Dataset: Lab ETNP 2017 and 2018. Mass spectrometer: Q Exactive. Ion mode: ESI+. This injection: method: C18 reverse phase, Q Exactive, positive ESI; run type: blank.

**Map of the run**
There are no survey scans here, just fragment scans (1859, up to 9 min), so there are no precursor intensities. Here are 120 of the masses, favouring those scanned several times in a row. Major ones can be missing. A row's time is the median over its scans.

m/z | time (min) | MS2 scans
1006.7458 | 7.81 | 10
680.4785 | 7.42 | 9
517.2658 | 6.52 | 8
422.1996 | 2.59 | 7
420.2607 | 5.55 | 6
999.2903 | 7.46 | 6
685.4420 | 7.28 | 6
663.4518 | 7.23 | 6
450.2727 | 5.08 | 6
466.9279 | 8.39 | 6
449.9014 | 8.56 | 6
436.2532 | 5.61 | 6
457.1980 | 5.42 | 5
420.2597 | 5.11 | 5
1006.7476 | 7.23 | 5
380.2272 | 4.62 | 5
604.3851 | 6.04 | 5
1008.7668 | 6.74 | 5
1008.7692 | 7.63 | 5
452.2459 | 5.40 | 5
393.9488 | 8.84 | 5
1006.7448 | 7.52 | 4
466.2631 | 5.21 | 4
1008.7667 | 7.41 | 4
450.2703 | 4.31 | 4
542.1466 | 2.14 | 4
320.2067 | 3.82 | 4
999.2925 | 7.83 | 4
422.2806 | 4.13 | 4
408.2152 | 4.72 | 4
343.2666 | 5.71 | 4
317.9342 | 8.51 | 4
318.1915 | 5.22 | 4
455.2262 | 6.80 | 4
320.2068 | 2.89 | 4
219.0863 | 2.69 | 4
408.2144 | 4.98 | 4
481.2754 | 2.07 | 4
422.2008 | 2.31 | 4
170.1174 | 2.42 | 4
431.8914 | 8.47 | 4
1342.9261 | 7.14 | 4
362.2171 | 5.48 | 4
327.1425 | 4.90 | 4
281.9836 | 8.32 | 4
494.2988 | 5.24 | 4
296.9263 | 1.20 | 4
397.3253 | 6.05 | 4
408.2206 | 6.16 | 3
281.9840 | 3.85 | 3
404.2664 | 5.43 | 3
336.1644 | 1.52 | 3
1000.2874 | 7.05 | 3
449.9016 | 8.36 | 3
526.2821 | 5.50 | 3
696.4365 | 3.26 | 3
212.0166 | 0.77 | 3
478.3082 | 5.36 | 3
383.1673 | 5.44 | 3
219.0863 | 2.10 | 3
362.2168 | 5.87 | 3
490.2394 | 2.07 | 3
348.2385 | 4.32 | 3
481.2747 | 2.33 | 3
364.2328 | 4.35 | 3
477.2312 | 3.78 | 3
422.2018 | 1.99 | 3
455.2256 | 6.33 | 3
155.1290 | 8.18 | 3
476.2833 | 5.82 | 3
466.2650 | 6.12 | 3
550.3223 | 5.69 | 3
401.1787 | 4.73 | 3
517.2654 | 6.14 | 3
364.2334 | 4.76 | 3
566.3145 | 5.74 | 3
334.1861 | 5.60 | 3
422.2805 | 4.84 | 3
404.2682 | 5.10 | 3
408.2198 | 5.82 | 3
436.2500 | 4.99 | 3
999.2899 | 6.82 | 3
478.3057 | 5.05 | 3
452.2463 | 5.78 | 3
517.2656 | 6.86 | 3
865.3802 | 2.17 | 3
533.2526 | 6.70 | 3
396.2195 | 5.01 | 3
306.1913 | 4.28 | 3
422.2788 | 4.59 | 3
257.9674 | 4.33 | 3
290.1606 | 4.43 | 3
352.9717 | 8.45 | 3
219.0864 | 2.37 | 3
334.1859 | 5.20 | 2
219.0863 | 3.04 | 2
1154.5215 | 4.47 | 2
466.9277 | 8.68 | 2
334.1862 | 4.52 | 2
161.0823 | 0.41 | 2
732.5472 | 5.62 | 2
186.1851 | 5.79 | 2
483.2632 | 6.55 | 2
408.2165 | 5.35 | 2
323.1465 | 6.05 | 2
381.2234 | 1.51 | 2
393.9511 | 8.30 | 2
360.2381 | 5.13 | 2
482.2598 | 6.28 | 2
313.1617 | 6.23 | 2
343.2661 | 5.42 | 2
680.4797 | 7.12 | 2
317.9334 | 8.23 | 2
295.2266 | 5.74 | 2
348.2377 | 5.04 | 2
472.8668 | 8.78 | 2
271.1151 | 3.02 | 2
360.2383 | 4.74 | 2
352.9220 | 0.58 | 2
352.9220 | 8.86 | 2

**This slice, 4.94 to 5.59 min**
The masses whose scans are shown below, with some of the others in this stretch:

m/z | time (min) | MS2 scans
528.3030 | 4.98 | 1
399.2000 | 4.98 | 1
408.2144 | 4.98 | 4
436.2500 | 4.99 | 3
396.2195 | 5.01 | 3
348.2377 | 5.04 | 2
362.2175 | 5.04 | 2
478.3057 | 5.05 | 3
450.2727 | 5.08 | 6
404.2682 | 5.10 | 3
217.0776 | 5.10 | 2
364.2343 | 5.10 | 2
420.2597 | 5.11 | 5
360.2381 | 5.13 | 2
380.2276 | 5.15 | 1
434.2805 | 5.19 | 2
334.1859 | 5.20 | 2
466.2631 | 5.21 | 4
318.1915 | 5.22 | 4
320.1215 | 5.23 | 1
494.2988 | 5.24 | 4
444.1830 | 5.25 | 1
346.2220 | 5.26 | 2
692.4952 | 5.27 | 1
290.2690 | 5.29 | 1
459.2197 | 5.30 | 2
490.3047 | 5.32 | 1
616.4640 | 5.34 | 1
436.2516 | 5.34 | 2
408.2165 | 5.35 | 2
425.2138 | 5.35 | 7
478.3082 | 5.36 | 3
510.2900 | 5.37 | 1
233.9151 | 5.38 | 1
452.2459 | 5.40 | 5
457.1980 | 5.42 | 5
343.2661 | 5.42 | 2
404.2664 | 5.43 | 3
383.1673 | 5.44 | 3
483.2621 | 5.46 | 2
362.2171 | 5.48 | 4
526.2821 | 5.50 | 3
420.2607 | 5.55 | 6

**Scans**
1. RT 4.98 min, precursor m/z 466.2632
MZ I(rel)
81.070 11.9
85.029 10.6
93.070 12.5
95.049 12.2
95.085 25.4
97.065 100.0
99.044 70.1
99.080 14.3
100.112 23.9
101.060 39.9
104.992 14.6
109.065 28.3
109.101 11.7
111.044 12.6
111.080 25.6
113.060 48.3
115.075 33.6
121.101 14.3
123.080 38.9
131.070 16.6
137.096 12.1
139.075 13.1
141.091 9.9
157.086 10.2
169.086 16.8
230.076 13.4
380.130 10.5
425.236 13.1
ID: Ion formula C21H40NO10+; adduct and structure open.
Peak assignments:
169.086: C9H13O3+
157.086: C8H13O3+
141.091: C8H13O2+
139.075: C8H11O2+
137.096: C9H13O+
131.070: C6H11O3+
121.101: C9H13+
115.075: C6H11O2+
113.060: C6H9O2+
111.080: C7H11O+
111.044: C6H7O2+
109.101: C8H13+
109.065: C7H9O+
101.060: C5H9O2+
99.080: C6H11O+
99.044: C5H7O2+
97.065: C6H9O+
95.085: C7H11+
95.049: C6H7O+
93.070: C7H9+
85.029: C4H5O2+
81.070: C6H9+

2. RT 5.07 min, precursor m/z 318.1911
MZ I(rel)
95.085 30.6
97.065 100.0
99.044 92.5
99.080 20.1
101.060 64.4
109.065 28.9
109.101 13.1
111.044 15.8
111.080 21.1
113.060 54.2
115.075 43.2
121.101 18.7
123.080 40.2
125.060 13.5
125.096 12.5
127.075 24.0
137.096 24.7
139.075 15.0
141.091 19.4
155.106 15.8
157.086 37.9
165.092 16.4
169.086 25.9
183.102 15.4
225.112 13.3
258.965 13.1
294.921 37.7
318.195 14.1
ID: Ion formula C15H28NO6+; adduct and structure open.
Peak assignments:
318.195: C15H28NO6+ precursor
225.112: C12H17O4+
183.102: C10H15O3+ (loss of C5H13NO3)
169.086: C9H13O3+ (loss of C6H15NO3)
165.092: C10H13O2+
157.086: C8H13O3+ (loss of C7H15NO3)
155.106: C9H15O2+ (loss of C6H13NO4)
141.091: C8H13O2+ (loss of C7H15NO4)
139.075: C8H11O2+ (loss of C7H17NO4)
137.096: C9H13O+ (loss of C6H15NO5)
127.075: C7H11O2+ (loss of C8H17NO4)
125.096: C8H13O+ (loss of C7H15NO5)
125.060: C7H9O2+ (loss of C8H19NO4)
121.101: C9H13+ (loss of C6H15NO6)
115.075: C6H11O2+
113.060: C6H9O2+
111.080: C7H11O+
111.044: C6H7O2+
109.101: C8H13+
109.065: C7H9O+
101.060: C5H9O2+
99.080: C6H11O+
99.044: C5H7O2+
97.065: C6H9O+
95.085: C7H11+

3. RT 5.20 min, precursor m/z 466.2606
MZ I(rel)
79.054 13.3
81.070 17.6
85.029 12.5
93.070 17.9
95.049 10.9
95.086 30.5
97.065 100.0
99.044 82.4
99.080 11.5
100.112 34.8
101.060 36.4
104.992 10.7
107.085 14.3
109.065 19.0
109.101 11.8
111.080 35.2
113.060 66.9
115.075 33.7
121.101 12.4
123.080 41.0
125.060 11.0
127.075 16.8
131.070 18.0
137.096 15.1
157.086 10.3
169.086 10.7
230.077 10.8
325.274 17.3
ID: Fragments with one fitting formula: 169.086 C9H13O3+, 137.096 C9H13O+, 131.070 C6H11O3+, 127.075 C7H11O2+, 125.060 C7H9O2+, 121.101 C9H13+, 115.075 C6H11O2+, 113.060 C6H9O2+, 111.080 C7H11O+, 109.101 C8H13+, 109.065 C7H9O+, 107.085 C8H11+, 101.060 C5H9O2+, 100.112 C6H14N+, 99.080 C6H11O+, 99.044 C5H7O2+, 97.065 C6H9O+, 95.086 C7H11+, 95.049 C6H7O+, 93.070 C7H9+, 85.029 C4H5O2+, 81.070 C6H9+, 79.054 C6H7+. Ranked ion formulas (unconfirmed): C25H40NO5S+, score 0.31; C28H36NO5+, score 0.10. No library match.

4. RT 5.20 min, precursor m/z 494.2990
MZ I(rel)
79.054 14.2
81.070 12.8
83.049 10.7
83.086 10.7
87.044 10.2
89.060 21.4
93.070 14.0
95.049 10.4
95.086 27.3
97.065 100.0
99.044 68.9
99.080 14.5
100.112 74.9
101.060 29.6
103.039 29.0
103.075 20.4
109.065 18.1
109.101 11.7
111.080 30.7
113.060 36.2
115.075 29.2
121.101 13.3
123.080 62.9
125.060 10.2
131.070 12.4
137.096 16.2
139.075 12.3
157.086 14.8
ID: Fragments with one fitting formula: 157.086 C8H13O3+, 137.096 C9H13O+, 131.070 C6H11O3+, 125.060 C7H9O2+, 121.101 C9H13+, 115.075 C6H11O2+, 113.060 C6H9O2+, 111.080 C7H11O+, 109.101 C8H13+, 109.065 C7H9O+, 103.075 C5H11O2+, 103.039 C4H7O3+, 101.060 C5H9O2+, 100.112 C6H14N+, 99.080 C6H11O+, 99.044 C5H7O2+, 97.065 C6H9O+, 95.086 C7H11+, 95.049 C6H7O+, 93.070 C7H9+, 89.060 C4H9O2+, 87.044 C4H7O2+, 83.086 C6H11+, 83.049 C5H7O+, 81.070 C6H9+, 79.054 C6H7+. Possible markers: 89.060 (polyethylene glycol unit). No formula scored well. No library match.

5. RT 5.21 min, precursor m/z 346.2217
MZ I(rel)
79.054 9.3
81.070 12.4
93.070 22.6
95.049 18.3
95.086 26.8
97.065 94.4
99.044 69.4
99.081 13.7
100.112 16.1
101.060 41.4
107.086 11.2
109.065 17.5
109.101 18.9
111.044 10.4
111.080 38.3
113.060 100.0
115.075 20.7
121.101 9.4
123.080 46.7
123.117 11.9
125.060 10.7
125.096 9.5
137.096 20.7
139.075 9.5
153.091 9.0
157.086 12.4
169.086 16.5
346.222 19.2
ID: Ion C17H32NO6+, likely [M+NH4]+ of C17H28O6; structure open.
Peak assignments:
346.222: C17H32NO6+ precursor
169.086: C9H13O3+ (loss of C8H19NO3)
157.086: C8H13O3+ (loss of C9H19NO3)
153.091: C9H13O2+ (loss of C8H19NO4)
139.075: C8H11O2+
137.096: C9H13O+
125.096: C8H13O+
125.060: C7H9O2+
123.117: C9H15+
121.101: C9H13+
115.075: C6H11O2+
113.060: C6H9O2+
111.080: C7H11O+
111.044: C6H7O2+
109.101: C8H13+
109.065: C7H9O+
107.086: C8H11+
101.060: C5H9O2+
99.081: C6H11O+
99.044: C5H7O2+
97.065: C6H9O+
95.086: C7H11+
95.049: C6H7O+
93.070: C7H9+
81.070: C6H9+
79.054: C6H7+

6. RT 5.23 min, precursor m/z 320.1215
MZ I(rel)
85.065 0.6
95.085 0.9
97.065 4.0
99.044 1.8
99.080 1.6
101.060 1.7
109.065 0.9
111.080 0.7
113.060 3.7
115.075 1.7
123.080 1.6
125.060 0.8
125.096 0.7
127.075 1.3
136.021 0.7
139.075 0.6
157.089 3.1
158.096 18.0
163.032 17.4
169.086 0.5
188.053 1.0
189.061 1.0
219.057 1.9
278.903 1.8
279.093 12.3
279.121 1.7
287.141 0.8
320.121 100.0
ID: Fragments with one fitting formula: 113.060 C6H9O2+, 101.060 C5H9O2+, 99.080 C6H11O+, 99.044 C5H7O2+, 97.065 C6H9O+, 95.085 C7H11+. No formula scored well. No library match.

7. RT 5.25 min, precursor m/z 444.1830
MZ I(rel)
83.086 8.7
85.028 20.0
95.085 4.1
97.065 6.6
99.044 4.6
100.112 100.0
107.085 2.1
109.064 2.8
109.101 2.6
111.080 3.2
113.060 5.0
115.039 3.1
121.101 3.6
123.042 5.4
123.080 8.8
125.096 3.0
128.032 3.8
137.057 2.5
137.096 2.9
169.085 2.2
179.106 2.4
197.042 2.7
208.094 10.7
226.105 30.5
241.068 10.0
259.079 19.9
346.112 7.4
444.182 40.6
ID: Fragments with one fitting formula: 100.112 C6H14N+, 97.065 C6H9O+, 85.028 C4H5O2+, 83.086 C6H11+. No formula scored well. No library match.

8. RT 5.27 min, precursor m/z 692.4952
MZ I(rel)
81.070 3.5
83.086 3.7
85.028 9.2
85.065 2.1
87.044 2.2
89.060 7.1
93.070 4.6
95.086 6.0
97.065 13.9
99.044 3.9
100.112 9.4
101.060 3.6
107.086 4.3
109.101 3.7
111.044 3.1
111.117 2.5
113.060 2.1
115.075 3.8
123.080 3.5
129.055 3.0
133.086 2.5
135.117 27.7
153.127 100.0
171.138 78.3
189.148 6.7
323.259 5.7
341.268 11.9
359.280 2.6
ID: Ion C36H70NO11+, likely [M+NH4]+ of C36H66O11; structure open.
Ranked candidates for C36H66O11 [M+NH4]+:
CCCCCCCC(CC(=O)O)OC(=O)CC(CCCCCCC)OC(=O)CC(CCCCCCC)OC1OC(C)C(O)C(O)C1O (in silico): 15%
something else: 85%
Peak assignments:
341.268: C20H37O4+
323.259: C20H35O3+
189.148: C10H21O3+
171.138: C10H19O2+
153.127: C10H17O+
135.117: C10H15+
107.086: C8H11+
97.065: C6H9O+
95.086: C7H11+
93.070: C7H9+
89.060: C4H9O2+
85.028: C4H5O2+

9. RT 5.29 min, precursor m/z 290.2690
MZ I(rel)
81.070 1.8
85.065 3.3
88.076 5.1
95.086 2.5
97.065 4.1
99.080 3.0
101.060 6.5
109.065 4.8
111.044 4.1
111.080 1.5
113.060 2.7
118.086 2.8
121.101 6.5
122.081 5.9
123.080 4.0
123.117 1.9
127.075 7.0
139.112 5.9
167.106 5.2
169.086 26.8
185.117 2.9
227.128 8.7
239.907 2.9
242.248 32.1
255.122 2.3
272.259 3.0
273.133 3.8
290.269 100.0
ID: Ion C16H36NO3+, likely [M+H]+ of C16H35NO3; structure open.
Ranked candidates for C16H35NO3 [M+H]+:
N,N-bis(2-hydroxyethyl)dodecan-1-amine oxide, CCCCCCCCCCCC[N+]([O-])(CCO)CCO: 20%
something else: 80%
Peak assignments:
290.269: C16H36NO3+ precursor
272.259: C16H34NO2+ (loss of H2O)
242.248: C15H32NO+ (loss of CH4O2)
139.112: C9H15O+
127.075: C7H11O2+
123.117: C9H15+
122.081: C4H12NO3+ (loss of C12H24)
121.101: C9H13+
118.086: C5H12NO2+ (loss of C11H24O)
113.060: C6H9O2+
111.080: C7H11O+
109.065: C7H9O+
101.060: C5H9O2+
99.080: C6H11O+
97.065: C6H9O+
95.086: C7H11+
88.076: C4H10NO+
85.065: C5H9O+
81.070: C6H9+

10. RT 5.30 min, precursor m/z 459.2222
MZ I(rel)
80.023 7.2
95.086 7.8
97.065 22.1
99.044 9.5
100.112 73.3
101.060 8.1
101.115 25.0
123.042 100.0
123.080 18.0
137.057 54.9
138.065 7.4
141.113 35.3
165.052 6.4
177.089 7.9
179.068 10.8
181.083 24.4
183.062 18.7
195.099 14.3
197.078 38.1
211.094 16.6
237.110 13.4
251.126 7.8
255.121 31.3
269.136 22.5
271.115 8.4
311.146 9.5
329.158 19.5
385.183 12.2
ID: Likely magnesium adduct ion: MgC16H38N3O8Cl+.

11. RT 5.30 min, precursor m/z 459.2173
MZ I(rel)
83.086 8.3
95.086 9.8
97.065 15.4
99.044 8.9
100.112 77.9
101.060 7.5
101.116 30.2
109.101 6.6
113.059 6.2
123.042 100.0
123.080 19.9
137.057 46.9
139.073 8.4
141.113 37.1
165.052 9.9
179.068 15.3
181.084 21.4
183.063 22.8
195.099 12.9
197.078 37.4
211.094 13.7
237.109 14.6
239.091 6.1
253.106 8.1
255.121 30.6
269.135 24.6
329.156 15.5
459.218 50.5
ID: Likely magnesium adduct ion: MgC16H38N3O8Cl+.

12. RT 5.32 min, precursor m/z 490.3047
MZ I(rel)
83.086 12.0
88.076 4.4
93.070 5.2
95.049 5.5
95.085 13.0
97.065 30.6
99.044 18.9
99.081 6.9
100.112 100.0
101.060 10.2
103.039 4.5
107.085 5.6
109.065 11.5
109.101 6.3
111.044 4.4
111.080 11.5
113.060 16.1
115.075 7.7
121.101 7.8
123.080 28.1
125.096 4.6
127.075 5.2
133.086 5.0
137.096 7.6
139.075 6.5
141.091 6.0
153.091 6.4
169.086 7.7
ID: Likely Tiropramide, CCCN(CCC)C(=O)C(Cc1ccc(OCCN(CC)CC)cc1)NC(=O)c1ccccc1 (C28H41N3O3, [M+Na]+).
Peak assignments:
169.086: C9H13O3+
153.091: C9H13O2+
141.091: C8H13O2+
139.075: C8H11O2+
137.096: C9H13O+
127.075: C7H11O2+
125.096: C8H13O+
121.101: C9H13+
115.075: C6H11O2+
113.060: C6H9O2+
111.080: C7H11O+
111.044: C6H7O2+
109.101: C8H13+
109.065: C7H9O+
107.085: C8H11+
103.039: C4H7O3+
101.060: C5H9O2+
100.112: C6H14N+
99.081: C6H11O+
99.044: C5H7O2+
97.065: C6H9O+
95.085: C7H11+
95.049: C6H7O+
93.070: C7H9+
88.076: C4H10NO+
83.086: C6H11+

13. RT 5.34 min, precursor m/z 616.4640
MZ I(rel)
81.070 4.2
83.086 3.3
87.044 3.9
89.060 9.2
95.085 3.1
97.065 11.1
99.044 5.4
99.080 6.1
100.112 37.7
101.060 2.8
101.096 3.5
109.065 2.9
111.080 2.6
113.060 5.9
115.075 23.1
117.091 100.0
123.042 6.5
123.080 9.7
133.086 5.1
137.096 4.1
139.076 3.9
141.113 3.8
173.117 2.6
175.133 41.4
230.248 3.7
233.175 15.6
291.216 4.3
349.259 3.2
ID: Ion formula C30H66NO11+; adduct and structure open. Class: Organooxygen compounds.
Peak assignments:
291.216: C15H31O5+
233.175: C12H25O4+
175.133: C9H19O3+
137.096: C9H13O+
133.086: C6H13O3+
117.091: C6H13O2+
115.075: C6H11O2+
113.060: C6H9O2+
99.080: C6H11O+
99.044: C5H7O2+
97.065: C6H9O+
89.060: C4H9O2+
81.070: C6H9+

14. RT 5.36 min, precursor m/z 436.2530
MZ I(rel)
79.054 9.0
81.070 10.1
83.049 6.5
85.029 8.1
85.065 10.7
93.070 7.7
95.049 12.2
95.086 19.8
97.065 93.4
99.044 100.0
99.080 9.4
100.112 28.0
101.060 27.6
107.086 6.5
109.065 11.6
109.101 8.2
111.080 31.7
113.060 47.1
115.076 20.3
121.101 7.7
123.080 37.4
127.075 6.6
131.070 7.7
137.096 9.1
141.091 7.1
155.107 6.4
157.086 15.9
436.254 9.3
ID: Ion formula probably C20H38NO9+.
Peak assignments:
436.254: C20H38NO9+ precursor
157.086: C8H13O3+
155.107: C9H15O2+
141.091: C8H13O2+
137.096: C9H13O+
131.070: C6H11O3+
127.075: C7H11O2+
121.101: C9H13+
115.076: C6H11O2+
113.060: C6H9O2+
111.080: C7H11O+
109.101: C8H13+
109.065: C7H9O+
107.086: C8H11+
101.060: C5H9O2+
99.080: C6H11O+
99.044: C5H7O2+
97.065: C6H9O+
95.086: C7H11+
95.049: C6H7O+
93.070: C7H9+
85.065: C5H9O+
85.029: C4H5O2+
83.049: C5H7O+
81.070: C6H9+
79.054: C6H7+

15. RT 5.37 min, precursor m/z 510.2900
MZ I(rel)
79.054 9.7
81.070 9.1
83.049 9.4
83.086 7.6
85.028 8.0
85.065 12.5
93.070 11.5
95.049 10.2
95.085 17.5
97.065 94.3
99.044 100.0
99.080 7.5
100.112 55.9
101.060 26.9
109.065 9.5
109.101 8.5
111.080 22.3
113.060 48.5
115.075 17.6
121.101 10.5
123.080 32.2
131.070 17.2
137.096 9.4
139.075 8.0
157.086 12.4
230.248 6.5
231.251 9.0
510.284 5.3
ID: Ion formula probably C23H44NO11+. This ion alone may not settle the call.
Peak assignments:
230.248: C14H32NO+
157.086: C8H13O3+
139.075: C8H11O2+
137.096: C9H13O+
131.070: C6H11O3+
121.101: C9H13+
115.075: C6H11O2+
113.060: C6H9O2+
111.080: C7H11O+
109.101: C8H13+
109.065: C7H9O+
101.060: C5H9O2+
99.080: C6H11O+
99.044: C5H7O2+
97.065: C6H9O+
95.085: C7H11+
95.049: C6H7O+
93.070: C7H9+
85.065: C5H9O+
85.028: C4H5O2+
83.086: C6H11+
83.049: C5H7O+
81.070: C6H9+
79.054: C6H7+

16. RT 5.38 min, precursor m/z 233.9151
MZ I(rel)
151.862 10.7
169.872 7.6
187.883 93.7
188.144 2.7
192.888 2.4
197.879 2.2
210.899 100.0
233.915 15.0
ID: Likely inorganic or metal-containing ion.

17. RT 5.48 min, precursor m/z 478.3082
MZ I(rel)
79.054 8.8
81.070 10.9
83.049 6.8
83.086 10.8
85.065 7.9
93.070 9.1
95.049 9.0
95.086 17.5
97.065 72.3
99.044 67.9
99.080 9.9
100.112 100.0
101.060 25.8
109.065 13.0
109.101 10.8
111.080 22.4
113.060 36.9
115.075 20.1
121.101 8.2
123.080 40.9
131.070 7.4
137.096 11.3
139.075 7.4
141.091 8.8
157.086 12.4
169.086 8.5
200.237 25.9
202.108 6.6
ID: Fragments with one fitting formula: 137.096 C9H13O+, 121.101 C9H13+, 115.075 C6H11O2+, 113.060 C6H9O2+, 111.080 C7H11O+, 109.101 C8H13+, 109.065 C7H9O+, 101.060 C5H9O2+, 100.112 C6H14N+, 99.080 C6H11O+, 99.044 C5H7O2+, 97.065 C6H9O+, 95.086 C7H11+, 95.049 C6H7O+, 93.070 C7H9+, 85.065 C5H9O+, 83.086 C6H11+, 83.049 C5H7O+, 81.070 C6H9+, 79.054 C6H7+. Ranked ion formulas (unconfirmed): C27H45NO4P+, score 0.33. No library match.

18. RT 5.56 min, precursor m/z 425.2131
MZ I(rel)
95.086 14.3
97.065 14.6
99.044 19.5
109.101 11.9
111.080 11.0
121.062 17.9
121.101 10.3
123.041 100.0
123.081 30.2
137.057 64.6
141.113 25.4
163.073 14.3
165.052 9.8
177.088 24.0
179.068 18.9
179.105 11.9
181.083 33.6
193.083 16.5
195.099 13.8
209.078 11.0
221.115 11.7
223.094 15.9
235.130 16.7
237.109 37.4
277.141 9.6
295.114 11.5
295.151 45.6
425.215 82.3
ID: Ion C20H34NaO8+, likely [M+Na]+ of C20H34O8; structure open.
Peak assignments:
425.215: C20H34NaO8+ precursor
295.151: C14H24NaO5+ (loss of C6H10O3)
295.114: C13H20NaO6+ (loss of C7H14O2)
277.141: C14H22NaO4+ (loss of C6H12O4)
237.109: C11H18NaO4+ (loss of C9H16O4)
235.130: C12H20NaO3+ (loss of C8H14O5)
223.094: C10H16NaO4+
221.115: C11H18NaO3+
209.078: C9H14NaO4+
195.099: C9H16NaO3+
193.083: C9H14NaO3+
181.083: C8H14NaO3+
179.105: C9H16NaO2+
179.068: C8H12NaO3+
177.088: C9H14NaO2+
165.052: C7H10NaO3+
163.073: C8H12NaO2+
137.057: C6H10NaO2+
123.041: C5H8NaO2+
121.101: C9H13+
121.062: C6H10NaO+
111.080: C7H11O+
109.101: C8H13+
99.044: C5H7O2+
97.065: C6H9O+
95.086: C7H11+

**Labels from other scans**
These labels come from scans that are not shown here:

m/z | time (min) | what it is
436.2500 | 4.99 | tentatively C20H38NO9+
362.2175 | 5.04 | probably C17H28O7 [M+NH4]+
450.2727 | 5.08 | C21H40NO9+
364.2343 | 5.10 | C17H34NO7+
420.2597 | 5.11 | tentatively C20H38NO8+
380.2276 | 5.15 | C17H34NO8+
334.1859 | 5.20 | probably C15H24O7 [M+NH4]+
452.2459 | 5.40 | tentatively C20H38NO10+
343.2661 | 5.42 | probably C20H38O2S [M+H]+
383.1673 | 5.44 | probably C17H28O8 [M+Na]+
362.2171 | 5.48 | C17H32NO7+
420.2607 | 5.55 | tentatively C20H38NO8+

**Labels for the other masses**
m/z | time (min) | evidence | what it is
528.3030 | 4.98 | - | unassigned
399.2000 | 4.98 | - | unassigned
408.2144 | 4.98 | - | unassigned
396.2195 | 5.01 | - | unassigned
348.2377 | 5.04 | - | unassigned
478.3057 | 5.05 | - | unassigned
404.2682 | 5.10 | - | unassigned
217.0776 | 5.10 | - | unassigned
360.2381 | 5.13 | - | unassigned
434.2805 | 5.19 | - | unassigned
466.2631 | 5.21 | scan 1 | C21H40NO10+
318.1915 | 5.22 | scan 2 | C15H28NO6+
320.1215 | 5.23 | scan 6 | unassigned
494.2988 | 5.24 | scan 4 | unassigned
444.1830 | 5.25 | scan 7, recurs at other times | unassigned (perhaps background, or a peak's tail)
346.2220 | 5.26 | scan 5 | probably C17H28O6 [M+NH4]+
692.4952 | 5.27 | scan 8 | probably C36H66O11 [M+NH4]+
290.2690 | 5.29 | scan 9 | probably C16H35NO3 [M+H]+
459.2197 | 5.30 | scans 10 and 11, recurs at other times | probably a magnesium adduct ion (perhaps background, or a peak's tail)
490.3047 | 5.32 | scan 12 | likely Tiropramide, C28H41N3O3 [M+Na]+
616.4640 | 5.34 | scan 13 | C30H66NO11+
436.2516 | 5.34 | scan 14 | tentatively C20H38NO9+
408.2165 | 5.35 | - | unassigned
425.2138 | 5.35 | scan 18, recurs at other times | probably C20H34O8 [M+Na]+ (perhaps background, or a peak's tail)
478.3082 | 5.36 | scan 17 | unassigned
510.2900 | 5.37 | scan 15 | tentatively C23H44NO11+
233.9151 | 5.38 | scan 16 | probably an inorganic or metal-containing ion
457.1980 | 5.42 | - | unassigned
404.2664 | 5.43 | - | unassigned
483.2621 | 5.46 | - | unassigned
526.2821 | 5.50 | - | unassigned